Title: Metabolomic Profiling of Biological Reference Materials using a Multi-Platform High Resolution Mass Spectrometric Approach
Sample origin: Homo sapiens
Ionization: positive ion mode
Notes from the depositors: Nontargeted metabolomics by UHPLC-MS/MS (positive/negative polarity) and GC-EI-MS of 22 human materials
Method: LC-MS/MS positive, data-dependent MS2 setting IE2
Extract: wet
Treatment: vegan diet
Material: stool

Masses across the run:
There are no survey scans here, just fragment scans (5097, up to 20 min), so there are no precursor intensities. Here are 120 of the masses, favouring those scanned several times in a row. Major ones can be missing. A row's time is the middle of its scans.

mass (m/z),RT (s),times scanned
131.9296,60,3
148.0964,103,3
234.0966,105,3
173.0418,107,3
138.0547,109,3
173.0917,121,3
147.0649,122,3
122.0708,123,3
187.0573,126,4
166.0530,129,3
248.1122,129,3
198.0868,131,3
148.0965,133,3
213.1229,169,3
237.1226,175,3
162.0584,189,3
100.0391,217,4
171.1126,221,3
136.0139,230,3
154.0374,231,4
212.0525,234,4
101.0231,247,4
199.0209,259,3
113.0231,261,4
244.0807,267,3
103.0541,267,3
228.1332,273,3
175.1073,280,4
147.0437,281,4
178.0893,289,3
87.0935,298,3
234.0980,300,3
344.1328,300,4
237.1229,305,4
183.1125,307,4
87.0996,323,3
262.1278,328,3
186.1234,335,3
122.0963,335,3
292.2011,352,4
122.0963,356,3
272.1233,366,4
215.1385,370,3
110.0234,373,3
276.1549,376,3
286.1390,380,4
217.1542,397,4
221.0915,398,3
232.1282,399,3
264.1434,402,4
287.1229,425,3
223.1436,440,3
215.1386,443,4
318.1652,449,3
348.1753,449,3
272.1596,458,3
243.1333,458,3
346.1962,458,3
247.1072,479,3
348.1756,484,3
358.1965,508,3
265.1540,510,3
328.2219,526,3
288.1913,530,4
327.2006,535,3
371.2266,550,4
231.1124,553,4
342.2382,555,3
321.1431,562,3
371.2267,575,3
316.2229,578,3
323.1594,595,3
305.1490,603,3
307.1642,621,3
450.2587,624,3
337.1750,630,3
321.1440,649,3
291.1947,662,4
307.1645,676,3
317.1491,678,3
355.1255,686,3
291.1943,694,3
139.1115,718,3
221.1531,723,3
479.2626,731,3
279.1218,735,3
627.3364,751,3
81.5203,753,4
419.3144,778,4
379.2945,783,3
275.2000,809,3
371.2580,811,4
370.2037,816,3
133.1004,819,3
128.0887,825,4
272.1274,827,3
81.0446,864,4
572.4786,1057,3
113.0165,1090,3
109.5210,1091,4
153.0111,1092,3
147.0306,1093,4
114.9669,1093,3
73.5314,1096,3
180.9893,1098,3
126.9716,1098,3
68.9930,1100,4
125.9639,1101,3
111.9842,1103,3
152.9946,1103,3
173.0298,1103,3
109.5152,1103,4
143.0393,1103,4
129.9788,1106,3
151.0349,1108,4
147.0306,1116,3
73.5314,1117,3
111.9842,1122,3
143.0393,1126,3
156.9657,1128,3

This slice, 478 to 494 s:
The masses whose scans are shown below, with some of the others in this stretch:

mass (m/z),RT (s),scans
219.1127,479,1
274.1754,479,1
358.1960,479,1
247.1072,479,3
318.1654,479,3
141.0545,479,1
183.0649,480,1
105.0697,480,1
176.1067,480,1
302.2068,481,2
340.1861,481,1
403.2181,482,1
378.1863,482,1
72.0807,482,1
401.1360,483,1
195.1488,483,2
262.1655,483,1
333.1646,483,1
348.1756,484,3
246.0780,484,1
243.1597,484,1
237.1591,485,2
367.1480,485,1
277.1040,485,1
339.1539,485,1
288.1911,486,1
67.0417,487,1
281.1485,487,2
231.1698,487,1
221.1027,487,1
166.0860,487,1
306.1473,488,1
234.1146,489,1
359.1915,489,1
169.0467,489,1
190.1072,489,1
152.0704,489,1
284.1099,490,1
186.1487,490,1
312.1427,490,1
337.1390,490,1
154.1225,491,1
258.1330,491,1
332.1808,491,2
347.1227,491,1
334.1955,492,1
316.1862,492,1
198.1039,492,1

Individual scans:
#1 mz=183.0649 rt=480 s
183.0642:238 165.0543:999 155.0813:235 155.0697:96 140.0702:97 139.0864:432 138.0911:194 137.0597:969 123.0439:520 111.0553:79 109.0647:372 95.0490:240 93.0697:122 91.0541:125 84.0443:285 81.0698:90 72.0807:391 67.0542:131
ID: The ion is C9H11O4+. Confidence 1.00.
Fragment ions:
67.0542 = C5H7+ (loss of C4H4O4)
81.0698 = C6H9+ (loss of C3H2O4)
91.0541 = C7H7+ (loss of C2H4O4)
93.0697 = C7H9+ (loss of C2H2O4)
95.0490 = C6H7O+ (loss of C3H4O3)
109.0647 = C7H9O+ (loss of C2H2O3)
123.0439 = C7H7O2+ (loss of C2H4O2)
137.0597 = C8H9O2+ (loss of CH2O2)
155.0697 = C8H11O3+ (loss of CO)
165.0543 = C9H9O3+ (loss of H2O)
183.0642 = precursor

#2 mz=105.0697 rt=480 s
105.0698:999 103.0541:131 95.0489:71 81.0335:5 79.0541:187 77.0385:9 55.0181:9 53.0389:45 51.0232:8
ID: The ion is C8H9+. Confidence 1.00.
Fragment ions:
51.0232 = C4H3+ (loss of C4H6)
53.0389 = C4H5+ (loss of C4H4)
77.0385 = C6H5+ (loss of C2H4)
79.0541 = C6H7+ (loss of C2H2)
105.0698 = precursor

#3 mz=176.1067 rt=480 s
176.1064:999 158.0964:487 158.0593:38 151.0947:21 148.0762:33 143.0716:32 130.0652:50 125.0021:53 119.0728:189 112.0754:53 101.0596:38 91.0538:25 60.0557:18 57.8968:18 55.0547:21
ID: The ion is C11H14NO+. Confidence 1.00.
Fragment ions:
55.0547 = C4H7+ (loss of C7H7NO)
91.0538 = C7H7+ (loss of C4H7NO)
112.0754 = C6H10NO+ (loss of C5H4)
119.0728 = C8H9N+•
130.0652 = C9H8N+ (loss of C2H6O)
148.0762 = C9H10NO+ (loss of C2H4)
158.0964 = C11H12N+ (loss of H2O)
176.1064 = precursor

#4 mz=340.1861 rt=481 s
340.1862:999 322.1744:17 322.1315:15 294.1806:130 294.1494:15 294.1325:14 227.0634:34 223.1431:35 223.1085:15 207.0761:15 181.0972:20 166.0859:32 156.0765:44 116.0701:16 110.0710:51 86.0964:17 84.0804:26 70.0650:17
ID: Likely formula C16H25N3O5 ([M+H]+, ion C16H26N3O5+). Confidence 0.84.
Candidates for C16H25N3O5 [M+H]+, with the chance of each:
CCC(C)C(NC(=O)C1CCC(=O)N1)C(=O)N1CCCC1C(=O)O 8%
O=C(O)CCCCCCCCC(=O)NC(Cc1cnc[nH]1)C(=O)O (in silico) 5%
not listed 87%
Fragment ions:
70.0650 = C4H8N+
84.0804 = C5H10N+
86.0964 = C5H12N+
110.0710 = C5H8N3+
116.0701 = C5H10NO2+
156.0765 = C6H10N3O2+ (loss of C10H16O3)
166.0859 = C9H12NO2+ (loss of C7H14N2O3)
181.0972 = C9H13N2O2+ (loss of C7H13NO3)
207.0761 = C10H11N2O3+ (loss of C6H15NO2)
223.1431 = C12H19N2O2+ (loss of C4H7NO3)
294.1325 = C15H20NO5+ (loss of CH6N2)
294.1806 = C15H24N3O3+ (loss of CH2O2)
322.1744 = C16H24N3O4+ (loss of H2O)
340.1862 = precursor

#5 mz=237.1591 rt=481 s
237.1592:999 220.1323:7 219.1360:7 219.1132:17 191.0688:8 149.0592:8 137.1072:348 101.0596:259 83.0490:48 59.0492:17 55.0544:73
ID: The ion is C13H21N2O2+. Confidence 0.98.
Fragment ions:
55.0544 = C4H7+ (loss of C9H14N2O2)
59.0492 = C3H7O+ (loss of C10H14N2O)
83.0490 = C5H7O+ (loss of C8H14N2O)
101.0596 = C5H9O2+ (loss of C8H12N2)
137.1072 = C8H13N2+ (loss of C5H8O2)
237.1592 = precursor

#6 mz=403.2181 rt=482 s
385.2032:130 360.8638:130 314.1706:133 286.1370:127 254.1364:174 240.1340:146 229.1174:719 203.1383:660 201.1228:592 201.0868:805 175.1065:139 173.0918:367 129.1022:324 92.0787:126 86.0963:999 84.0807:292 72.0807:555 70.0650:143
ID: Tentative formulas, best first: C17H31N4O7+, score 0.18. Low-mass fragments fit 173.0918 C7H13N2O3+, 129.1022 C6H13N2O+, 86.0963 C5H12N+, 84.0807 C5H10N+, 72.0807 C4H10N+, 70.0650 C4H8N+. Commonly read as 86.0963 (leucine or isoleucine immonium), 84.0807 (lysine or pipecolate immonium), though other structures fit.

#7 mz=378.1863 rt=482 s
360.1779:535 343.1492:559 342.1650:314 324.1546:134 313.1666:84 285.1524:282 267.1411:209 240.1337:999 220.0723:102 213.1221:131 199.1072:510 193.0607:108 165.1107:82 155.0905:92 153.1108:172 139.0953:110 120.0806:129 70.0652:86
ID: Mass differences fit H2O + NH3 to 343.1492, 2 H2O to 342.1650, 3 H2O to 324.1546. Low-mass fragments fit 120.0806 C8H10N+, 70.0652 C4H8N+.

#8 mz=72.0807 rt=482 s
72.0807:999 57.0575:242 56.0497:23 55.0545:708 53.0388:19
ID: The ion is C4H10N+. Possibly formed in the source. Confidence 1.00.
Fragment ions:
55.0545 = C4H7+ (loss of NH3)
72.0807 = precursor

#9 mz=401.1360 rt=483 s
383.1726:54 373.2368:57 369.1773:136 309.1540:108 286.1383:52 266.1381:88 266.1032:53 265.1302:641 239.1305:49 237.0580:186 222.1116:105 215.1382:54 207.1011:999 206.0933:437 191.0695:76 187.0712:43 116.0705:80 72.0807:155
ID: Low-mass fragments fit 116.0705 C5H10NO2+, 72.0807 C4H10N+.

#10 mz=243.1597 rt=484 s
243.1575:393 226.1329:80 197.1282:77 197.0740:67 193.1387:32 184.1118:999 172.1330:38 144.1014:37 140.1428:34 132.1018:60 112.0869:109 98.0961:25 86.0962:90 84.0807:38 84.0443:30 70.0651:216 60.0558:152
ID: The ion is C14H19N4+. Confidence 0.98.
Fragment ions:
70.0651 = C4H8N+ (loss of C10H11N3)
86.0962 = C5H12N+ (loss of C9H7N3)
112.0869 = C5H10N3+ (loss of C9H9N)
184.1118 = C13H14N+ (loss of CH5N3)
226.1329 = C14H16N3+ (loss of NH3)
243.1575 = precursor

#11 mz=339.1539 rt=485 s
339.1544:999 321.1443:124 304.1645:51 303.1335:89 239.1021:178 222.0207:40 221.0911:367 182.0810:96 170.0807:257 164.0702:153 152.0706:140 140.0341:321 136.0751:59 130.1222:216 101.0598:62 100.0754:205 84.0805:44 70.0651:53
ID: Best ion formula, uncertain: C16H23N2O6+. Confidence 0.81.
Fragment ions:
70.0651 = C4H8N+
84.0805 = C5H10N+
100.0754 = C5H10NO+
101.0598 = C5H9O2+
130.1222 = C7H16NO+
136.0751 = C8H10NO+
140.0341 = C6H6NO3+ (loss of C10H17NO3)
152.0706 = C8H10NO2+ (loss of C8H13NO4)
164.0702 = C9H10NO2+ (loss of C7H13NO4)
170.0807 = C8H12NO3+ (loss of C8H11NO3)
182.0810 = C9H12NO3+ (loss of C7H11NO3)
221.0911 = C11H13N2O3+ (loss of C5H10O3)
239.1021 = C11H15N2O4+ (loss of C5H8O2)
303.1335 = C16H19N2O4+ (loss of 2 H2O)
321.1443 = C16H21N2O5+ (loss of H2O)
339.1544 = precursor

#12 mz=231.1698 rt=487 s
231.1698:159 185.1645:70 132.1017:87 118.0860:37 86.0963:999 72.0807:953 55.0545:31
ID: Neutral formula C11H22N2O3 ([M+H]+); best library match ValylIsoleucine, SMILES CCC(C)C(NC(=O)C(N)C(C)C)C(=O)O. The isomer Leucylvaline (CC(C)CC(N)C(=O)NC(C(=O)O)C(C)C) fits about as well.
Fragment ions:
55.0545 = C4H7+ (loss of C7H16N2O3)
72.0807 = C4H10N+ (loss of C7H13NO3)
86.0963 = C5H12N+ (loss of C6H11NO3)
132.1017 = C6H14NO2+ (loss of C5H9NO)
185.1645 = C10H21N2O+ (loss of CH2O2)
231.1698 = precursor

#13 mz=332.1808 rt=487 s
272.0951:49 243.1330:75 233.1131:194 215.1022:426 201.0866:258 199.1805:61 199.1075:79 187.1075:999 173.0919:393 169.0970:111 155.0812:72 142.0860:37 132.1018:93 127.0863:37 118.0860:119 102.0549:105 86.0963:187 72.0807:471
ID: Likely formula C14H25N3O6 ([M+H]+, ion C14H26N3O6+). Confidence 0.97.
Fragment ions:
72.0807 = C4H10N+
86.0963 = C5H12N+
102.0549 = C4H8NO2+
118.0860 = C5H12NO2+
132.1018 = C6H14NO2+
155.0812 = C7H11N2O2+ (loss of C7H15NO4)
169.0970 = C8H13N2O2+ (loss of C6H13NO4)
173.0919 = C7H13N2O3+ (loss of C7H13NO3)
187.1075 = C8H15N2O3+ (loss of C6H11NO3)
199.1075 = C9H15N2O3+ (loss of C5H11NO3)
199.1805 = C11H23N2O+ (loss of C3H3NO5)
201.0866 = C8H13N2O4+ (loss of C6H13NO2)
215.1022 = C9H15N2O4+ (loss of C5H11NO2)
233.1131 = C9H17N2O5+ (loss of C5H9NO)
243.1330 = C11H19N2O4+ (loss of C3H7NO2)

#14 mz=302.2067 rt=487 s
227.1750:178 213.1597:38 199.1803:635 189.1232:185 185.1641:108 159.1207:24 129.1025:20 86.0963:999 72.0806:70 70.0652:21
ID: Likely formula C14H27N3O4 ([M+H]+, ion C14H28N3O4+). Confidence 0.96.
Fragment ions:
72.0806 = C4H10N+
86.0963 = C5H12N+
185.1641 = C10H21N2O+ (loss of C4H7NO3)
189.1232 = C8H17N2O3+ (loss of C6H11NO)
199.1803 = C11H23N2O+ (loss of C3H5NO3)
227.1750 = C12H23N2O2+ (loss of C2H5NO2)

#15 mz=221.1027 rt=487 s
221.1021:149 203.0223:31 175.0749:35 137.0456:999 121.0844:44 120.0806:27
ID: Best ion formula, uncertain: C10H13N4O2+. Confidence 0.83.
Fragment ions:
137.0456 = C5H5N4O+ (loss of C5H8O)
221.1021 = precursor

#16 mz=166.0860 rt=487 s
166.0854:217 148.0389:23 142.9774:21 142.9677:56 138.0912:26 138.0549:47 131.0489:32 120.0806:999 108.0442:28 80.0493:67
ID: The ion is C9H12NO2+. Confidence 1.00.
Fragment ions:
80.0493 = C5H6N+ (loss of C4H6O2)
120.0806 = C8H10N+ (loss of CH2O2)
138.0549 = C7H8NO2+ (loss of C2H4)
166.0854 = precursor

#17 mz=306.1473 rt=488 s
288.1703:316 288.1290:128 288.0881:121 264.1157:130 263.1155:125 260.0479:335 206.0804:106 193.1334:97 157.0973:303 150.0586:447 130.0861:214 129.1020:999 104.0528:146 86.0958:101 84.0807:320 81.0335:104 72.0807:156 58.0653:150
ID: Low-mass fragments fit 157.0973 C7H13N2O2+, 130.0861 C6H12NO2+, 129.1020 C6H13N2O+, 86.0958 C5H12N+, 84.0807 C5H10N+, 81.0335 C5H5O+, 72.0807 C4H10N+, 58.0653 C3H8N+. Commonly read as 84.0807 (lysine or pipecolate immonium), though other structures fit.

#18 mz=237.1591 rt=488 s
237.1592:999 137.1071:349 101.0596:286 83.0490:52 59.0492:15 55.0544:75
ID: The ion is C13H21N2O2+. Confidence 0.98.
Fragment ions:
55.0544 = C4H7+ (loss of C9H14N2O2)
59.0492 = C3H7O+ (loss of C10H14N2O)
83.0490 = C5H7O+ (loss of C8H14N2O)
101.0596 = C5H9O2+ (loss of C8H12N2)
137.1071 = C8H13N2+ (loss of C5H8O2)
237.1592 = precursor

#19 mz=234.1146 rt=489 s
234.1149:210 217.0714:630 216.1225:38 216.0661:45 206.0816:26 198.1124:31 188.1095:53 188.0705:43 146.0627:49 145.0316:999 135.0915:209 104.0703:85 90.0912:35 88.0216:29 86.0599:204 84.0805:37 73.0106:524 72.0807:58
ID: Best ion formula, uncertain: C10H20NO3S+. This spectrum alone may not be enough to confirm it. Confidence 0.60.
Fragment ions:
72.0807 = C4H10N+ (loss of C6H10O3S)
73.0106 = C3H5S+ (loss of C7H15NO3)
86.0599 = C4H8NO+ (loss of C6H12O2S)
104.0703 = C4H10NO2+ (loss of C6H10OS)
145.0316 = C6H9O2S+ (loss of C4H11NO)
146.0627 = C6H12NOS+ (loss of C4H8O2)
188.1095 = C9H18NOS+ (loss of CH2O2)
234.1149 = precursor

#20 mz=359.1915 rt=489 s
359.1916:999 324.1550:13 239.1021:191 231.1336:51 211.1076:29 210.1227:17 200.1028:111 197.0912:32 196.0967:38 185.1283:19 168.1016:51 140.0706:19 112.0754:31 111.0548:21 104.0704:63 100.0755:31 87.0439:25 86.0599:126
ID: Ion C15H27N4O6+; neutral C15H26N4O6, RDBE 5; structure open.
Fragment ions:
86.0599 = C4H8NO+
87.0439 = C4H7O2+
100.0755 = C5H10NO+
104.0704 = C4H10NO2+
111.0548 = C5H7N2O+
112.0754 = C6H10NO+
140.0706 = C7H10NO2+
168.1016 = C9H14NO2+ (loss of C6H13N3O4)
185.1283 = C9H17N2O2+ (loss of C6H10N2O4)
196.0967 = C10H14NO3+ (loss of C5H13N3O3)
197.0912 = C9H13N2O3+ (loss of C6H14N2O3)
200.1028 = C8H14N3O3+ (loss of C7H13NO3)
210.1227 = C10H16N3O2+ (loss of C5H11NO4)
211.1076 = C10H15N2O3+ (loss of C5H12N2O3)
231.1336 = C10H19N2O4+ (loss of C5H8N2O2)
239.1021 = C11H15N2O4+ (loss of C4H12N2O2)
324.1550 = C15H22N3O5+ (loss of H2O + NH3)
359.1916 = precursor

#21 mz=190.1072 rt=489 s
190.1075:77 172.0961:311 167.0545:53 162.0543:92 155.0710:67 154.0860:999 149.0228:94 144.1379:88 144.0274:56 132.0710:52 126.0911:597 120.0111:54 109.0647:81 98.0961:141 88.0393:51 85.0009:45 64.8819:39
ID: The ion is C8H16NO4+. Confidence 1.00. Likely class: Carboxylic acids and derivatives.
Fragment ions:
88.0393 = C3H6NO2+ (loss of C5H10O2)
98.0961 = C6H12N+ (loss of C2H4O4)
109.0647 = C7H9O+
126.0911 = C7H12NO+ (loss of CH2O2 + H2O)
154.0860 = C8H12NO2+ (loss of 2 H2O)
155.0710 = C8H11O3+ (loss of H2O + NH3)
172.0961 = C8H14NO3+ (loss of H2O)
190.1075 = precursor

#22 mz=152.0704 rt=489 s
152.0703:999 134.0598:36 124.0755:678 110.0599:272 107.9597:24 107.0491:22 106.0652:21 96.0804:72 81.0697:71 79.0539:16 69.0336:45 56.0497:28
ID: The ion is C8H10NO2+. Confidence 1.00.
Fragment ions:
56.0497 = C3H6N+ (loss of C5H4O2)
69.0336 = C4H5O+ (loss of C4H5NO)
81.0697 = C6H9+ (loss of C2HNO2)
96.0804 = C6H10N+ (loss of C2O2)
110.0599 = C6H8NO+ (loss of C2H2O)
124.0755 = C7H10NO+ (loss of CO)
134.0598 = C8H8NO+ (loss of H2O)
152.0703 = precursor

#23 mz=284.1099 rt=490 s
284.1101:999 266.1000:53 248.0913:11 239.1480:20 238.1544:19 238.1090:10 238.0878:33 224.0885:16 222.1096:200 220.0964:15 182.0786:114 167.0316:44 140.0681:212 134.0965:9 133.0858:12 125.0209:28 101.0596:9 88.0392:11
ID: Likely formula C11H19NO6 ([M+Na]+, ion C11H19NNaO6+). Confidence 0.98.
Fragment ions:
88.0392 = C3H6NO2+ (loss of C8H13NaO4)
101.0596 = C5H9O2+ (loss of C6H10NNaO4)
125.0209 = C4H6NaO3+ (loss of C7H13NO3)
133.0858 = C6H13O3+ (loss of C5H6NNaO3)
134.0965 = C9H12N+
140.0681 = C5H11NNaO2+ (loss of C6H8O4)
167.0316 = C6H8NaO4+ (loss of C5H11NO2)
182.0786 = C7H13NNaO3+ (loss of C4H6O3)
222.1096 = C10H17NNaO3+ (loss of CH2O3)
224.0885 = C9H15NNaO4+ (loss of C2H4O2)
266.1000 = C11H17NNaO5+ (loss of H2O)
284.1101 = precursor

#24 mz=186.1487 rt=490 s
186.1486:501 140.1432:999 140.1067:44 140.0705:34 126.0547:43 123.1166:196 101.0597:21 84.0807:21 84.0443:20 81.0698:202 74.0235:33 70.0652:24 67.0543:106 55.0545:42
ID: The ion is C10H20NO2+. Confidence 1.00.
Candidates for C10H19NO2 [M+H]+, with the chance of each:
2-aminodec-4-enoic acid, CCCCCC=CCC(N)C(=O)O 15%
5-pentylpyrrolidine-2-carboxylic acid, CCCCCC1CCC(C(=O)O)N1 9%
6-butylpiperidine-2-carboxylic acid, CCCCC1CCCC(C(=O)O)N1 4%
not listed 72%
Fragment ions:
55.0545 = C4H7+ (loss of C6H13NO2)
67.0543 = C5H7+ (loss of C5H13NO2)
81.0698 = C6H9+ (loss of C4H11NO2)
123.1166 = C9H15+ (loss of CH5NO2)
140.1067 = C8H14NO+ (loss of C2H6O)
140.1432 = C9H18N+ (loss of CH2O2)
186.1486 = precursor

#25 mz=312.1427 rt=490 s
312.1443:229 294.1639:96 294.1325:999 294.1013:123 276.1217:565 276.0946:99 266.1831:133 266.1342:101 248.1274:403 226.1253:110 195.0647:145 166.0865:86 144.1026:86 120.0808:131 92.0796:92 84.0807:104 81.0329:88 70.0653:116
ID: Likely formula C15H21NO6 ([M+H]+, ion C15H22NO6+). Confidence 0.72.
Fragment ions:
70.0653 = C4H8N+
81.0329 = C5H5O+
84.0807 = C5H10N+
120.0808 = C8H10N+ (loss of C7H12O6)
144.1026 = C7H14NO2+ (loss of C8H8O4)
166.0865 = C9H12NO2+ (loss of C6H10O4)
195.0647 = C10H11O4+ (loss of C5H11NO2)
248.1274 = C14H18NO3+ (loss of CH2O2 + H2O)
276.1217 = C15H18NO4+ (loss of 2 H2O)
294.1325 = C15H20NO5+ (loss of H2O)
312.1443 = precursor

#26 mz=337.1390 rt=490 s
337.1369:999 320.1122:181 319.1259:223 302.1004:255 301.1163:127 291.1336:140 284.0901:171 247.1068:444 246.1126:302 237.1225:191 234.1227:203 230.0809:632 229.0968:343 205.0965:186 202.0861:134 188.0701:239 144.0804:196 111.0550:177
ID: Likely formula C16H20N2O6 ([M+H]+, ion C16H21N2O6+). Confidence 0.96.
Fragment ions:
111.0550 = C5H7N2O+
144.0804 = C10H10N+ (loss of C6H11NO6)
188.0701 = C11H10NO2+ (loss of C5H11NO4)
202.0861 = C12H12NO2+ (loss of C4H9NO4)
205.0965 = C11H13N2O2+ (loss of C5H8O4)
229.0968 = C13H13N2O2+ (loss of C3H8O4)
230.0809 = C13H12NO3+ (loss of C3H9NO3)
237.1225 = C12H17N2O3+ (loss of C4H4O3)
246.1126 = C14H16NO3+ (loss of C2H5NO3)
247.1068 = C13H15N2O3+ (loss of C3H6O3)
291.1336 = C15H19N2O4+ (loss of CH2O2)
320.1122 = C16H18NO6+ (loss of NH3)
337.1369 = precursor

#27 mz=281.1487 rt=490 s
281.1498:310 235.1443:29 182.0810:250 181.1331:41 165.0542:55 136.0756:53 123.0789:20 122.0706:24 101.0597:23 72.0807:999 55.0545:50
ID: [M+H]+, C14H20N2O4, CC(C)C(N)C(=O)NC(Cc1ccc(O)cc1)C(=O)O, Val-Tyr [level 2].
Fragment ions:
55.0545 = C4H7+
72.0807 = C4H10N+ valine immonium
136.0756 = C8H10NO+ tyrosine immonium
165.0542 = C9H9O3+ from *C(Cc1ccc(O)cc1)C(=O)O
182.0810 = C9H12NO3+ from *NC(Cc1ccc(O)cc1)C(=O)O
235.1443 = C13H19N2O2+ (loss of CH2O2)
281.1498 = precursor

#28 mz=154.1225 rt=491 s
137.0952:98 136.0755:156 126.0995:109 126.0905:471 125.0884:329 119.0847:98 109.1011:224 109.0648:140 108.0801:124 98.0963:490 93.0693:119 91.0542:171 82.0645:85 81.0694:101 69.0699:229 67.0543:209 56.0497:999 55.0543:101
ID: Mass differences fit C2H4 to 126.0905, CH3NO to 109.1011, C2H7N to 109.0648, C2H6O to 108.0801. Low-mass fragments fit 109.1011 C8H13+, 109.0648 C7H9O+, 108.0801 C7H10N+, 98.0963 C6H12N+, 93.0693 C7H9+, 82.0645 C5H8N+, 81.0694 C6H9+, 69.0699 C5H9+, 67.0543 C5H7+, 56.0497 C3H6N+, 55.0543 C4H7+.

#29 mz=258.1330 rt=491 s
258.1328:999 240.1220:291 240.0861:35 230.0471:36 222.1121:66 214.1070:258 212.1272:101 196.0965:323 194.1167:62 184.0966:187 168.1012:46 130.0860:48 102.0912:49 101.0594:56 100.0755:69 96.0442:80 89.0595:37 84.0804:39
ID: Likely formula C12H19NO5 ([M+H]+, ion C12H20NO5+). Confidence 0.80.
Fragment ions:
84.0804 = C5H10N+ (loss of C7H10O5)
89.0595 = C4H9O2+ (loss of C8H11NO3)
96.0442 = C5H6NO+ (loss of C7H14O4)
100.0755 = C5H10NO+ (loss of C7H10O4)
101.0594 = C5H9O2+ (loss of C7H11NO3)
102.0912 = C5H12NO+ (loss of C7H8O4)
130.0860 = C6H12NO2+ (loss of C6H8O3)
168.1012 = C9H14NO2+ (loss of C3H6O3)
184.0966 = C9H14NO3+ (loss of C3H6O2)
194.1167 = C11H16NO2+ (loss of CH2O2 + H2O)
196.0965 = C10H14NO3+ (loss of C2H6O2)
212.1272 = C11H18NO3+ (loss of CH2O2)
214.1070 = C10H16NO4+ (loss of C2H4O)
222.1121 = C12H16NO3+ (loss of 2 H2O)
240.1220 = C12H18NO4+ (loss of H2O)
258.1328 = precursor

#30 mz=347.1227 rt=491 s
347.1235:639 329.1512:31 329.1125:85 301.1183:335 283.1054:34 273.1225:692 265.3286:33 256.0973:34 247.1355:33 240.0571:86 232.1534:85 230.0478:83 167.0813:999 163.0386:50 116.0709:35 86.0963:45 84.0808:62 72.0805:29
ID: Likely formula C17H18N2O6 ([M+H]+, ion C17H19N2O6+). Confidence 0.91.
Fragment ions:
84.0808 = C5H10N+
86.0963 = C5H12N+
163.0386 = C9H7O3+ (loss of C8H12N2O3)
167.0813 = C8H11N2O2+ (loss of C9H8O4)
273.1225 = C15H17N2O3+ (loss of C2H2O3)
301.1183 = C16H17N2O4+ (loss of CH2O2)
329.1125 = C17H17N2O5+ (loss of H2O)
347.1235 = precursor

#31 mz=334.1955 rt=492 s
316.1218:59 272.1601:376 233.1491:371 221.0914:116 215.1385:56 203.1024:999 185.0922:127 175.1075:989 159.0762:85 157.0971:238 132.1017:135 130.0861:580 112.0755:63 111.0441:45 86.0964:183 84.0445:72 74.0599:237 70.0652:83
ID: Tentatively Thr-Thr-Leu, CC(C)CC(NC(=O)C(NC(=O)C(N)C(C)O)C(C)O)C(=O)O or a related isomer (C14H27N3O6, [M+H]+). Confidence 0.51. Likely class: Polypeptides.
Candidates for C14H27N3O6 [M+H]+, with the chance of each:
Thr-Thr-Leu, CC(C)CC(NC(=O)C(NC(=O)C(N)C(C)O)C(C)O)C(=O)O 15%
Thr-Thr-Ile, CCC(C)C(NC(=O)C(NC(=O)C(N)C(C)O)C(C)O)C(=O)O 11%
not listed 74%
Fragment ions:
70.0652 = C4H8N+
74.0599 = C3H8NO+
84.0445 = C4H6NO+
86.0964 = C5H12N+
111.0441 = C6H7O2+
112.0755 = C6H10NO+
130.0861 = C6H12NO2+
132.1017 = C6H14NO2+
157.0971 = C7H13N2O2+ (loss of C7H15NO4)
159.0762 = C6H11N2O3+ (loss of C8H17NO3)
175.1075 = C7H15N2O3+ (loss of C7H13NO3)
185.0922 = C8H13N2O3+ (loss of C6H15NO3)
203.1024 = C8H15N2O4+ (loss of C6H13NO2)
215.1385 = C10H19N2O3+ (loss of C4H9NO3)
221.0914 = C11H13N2O3+
233.1491 = C10H21N2O4+ (loss of C4H7NO2)
272.1601 = C12H22N3O4+ (loss of C2H6O2)

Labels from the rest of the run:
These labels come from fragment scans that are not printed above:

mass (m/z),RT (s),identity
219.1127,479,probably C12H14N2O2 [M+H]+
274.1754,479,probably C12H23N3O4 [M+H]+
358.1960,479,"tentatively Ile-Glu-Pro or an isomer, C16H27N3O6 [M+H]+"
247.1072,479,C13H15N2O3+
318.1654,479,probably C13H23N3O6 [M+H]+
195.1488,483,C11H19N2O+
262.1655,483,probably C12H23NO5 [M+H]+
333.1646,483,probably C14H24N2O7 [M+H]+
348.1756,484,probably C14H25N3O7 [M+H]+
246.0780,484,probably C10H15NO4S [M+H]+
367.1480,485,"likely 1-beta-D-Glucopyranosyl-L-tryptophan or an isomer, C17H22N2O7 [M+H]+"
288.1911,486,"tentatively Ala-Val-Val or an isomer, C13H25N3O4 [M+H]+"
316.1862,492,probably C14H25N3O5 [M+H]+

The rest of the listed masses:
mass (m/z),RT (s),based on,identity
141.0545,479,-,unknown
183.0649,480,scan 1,C9H11O4+
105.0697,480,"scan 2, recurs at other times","C8H9+ (perhaps background, or a peak's tail)"
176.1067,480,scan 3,C11H14NO+
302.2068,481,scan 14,probably C14H27N3O4 [M+H]+
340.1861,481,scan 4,probably C16H25N3O5 [M+H]+
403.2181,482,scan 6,unknown
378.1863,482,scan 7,unknown
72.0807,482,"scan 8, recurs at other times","C4H10N+ (perhaps background, or a peak's tail)"
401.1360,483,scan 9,unknown
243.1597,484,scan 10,C14H19N4+
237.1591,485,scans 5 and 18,C13H21N2O2+
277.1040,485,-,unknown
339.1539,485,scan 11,tentatively C16H23N2O6+
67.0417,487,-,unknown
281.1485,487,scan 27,"putatively Val-Tyr, C14H20N2O4 [M+H]+"
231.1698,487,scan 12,"putatively ValylIsoleucine or an isomer, C11H22N2O3 [M+H]+"
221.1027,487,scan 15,tentatively C10H13N4O2+
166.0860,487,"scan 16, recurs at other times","C9H12NO2+ (perhaps background, or a peak's tail)"
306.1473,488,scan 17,unknown
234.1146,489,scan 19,tentatively C10H20NO3S+
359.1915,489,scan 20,C15H27N4O6+
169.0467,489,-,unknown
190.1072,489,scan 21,C8H16NO4+
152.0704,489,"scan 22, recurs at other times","C8H10NO2+ (perhaps background, or a peak's tail)"
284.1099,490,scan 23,probably C11H19NO6 [M+Na]+
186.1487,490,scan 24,C10H20NO2+
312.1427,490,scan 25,probably C15H21NO6 [M+H]+
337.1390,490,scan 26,probably C16H20N2O6 [M+H]+
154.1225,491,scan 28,unknown
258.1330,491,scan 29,probably C12H19NO5 [M+H]+
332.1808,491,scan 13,probably C14H25N3O6 [M+H]+
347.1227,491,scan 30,probably C17H18N2O6 [M+H]+
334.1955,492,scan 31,"tentatively Thr-Thr-Leu or an isomer, C14H27N3O6 [M+H]+"
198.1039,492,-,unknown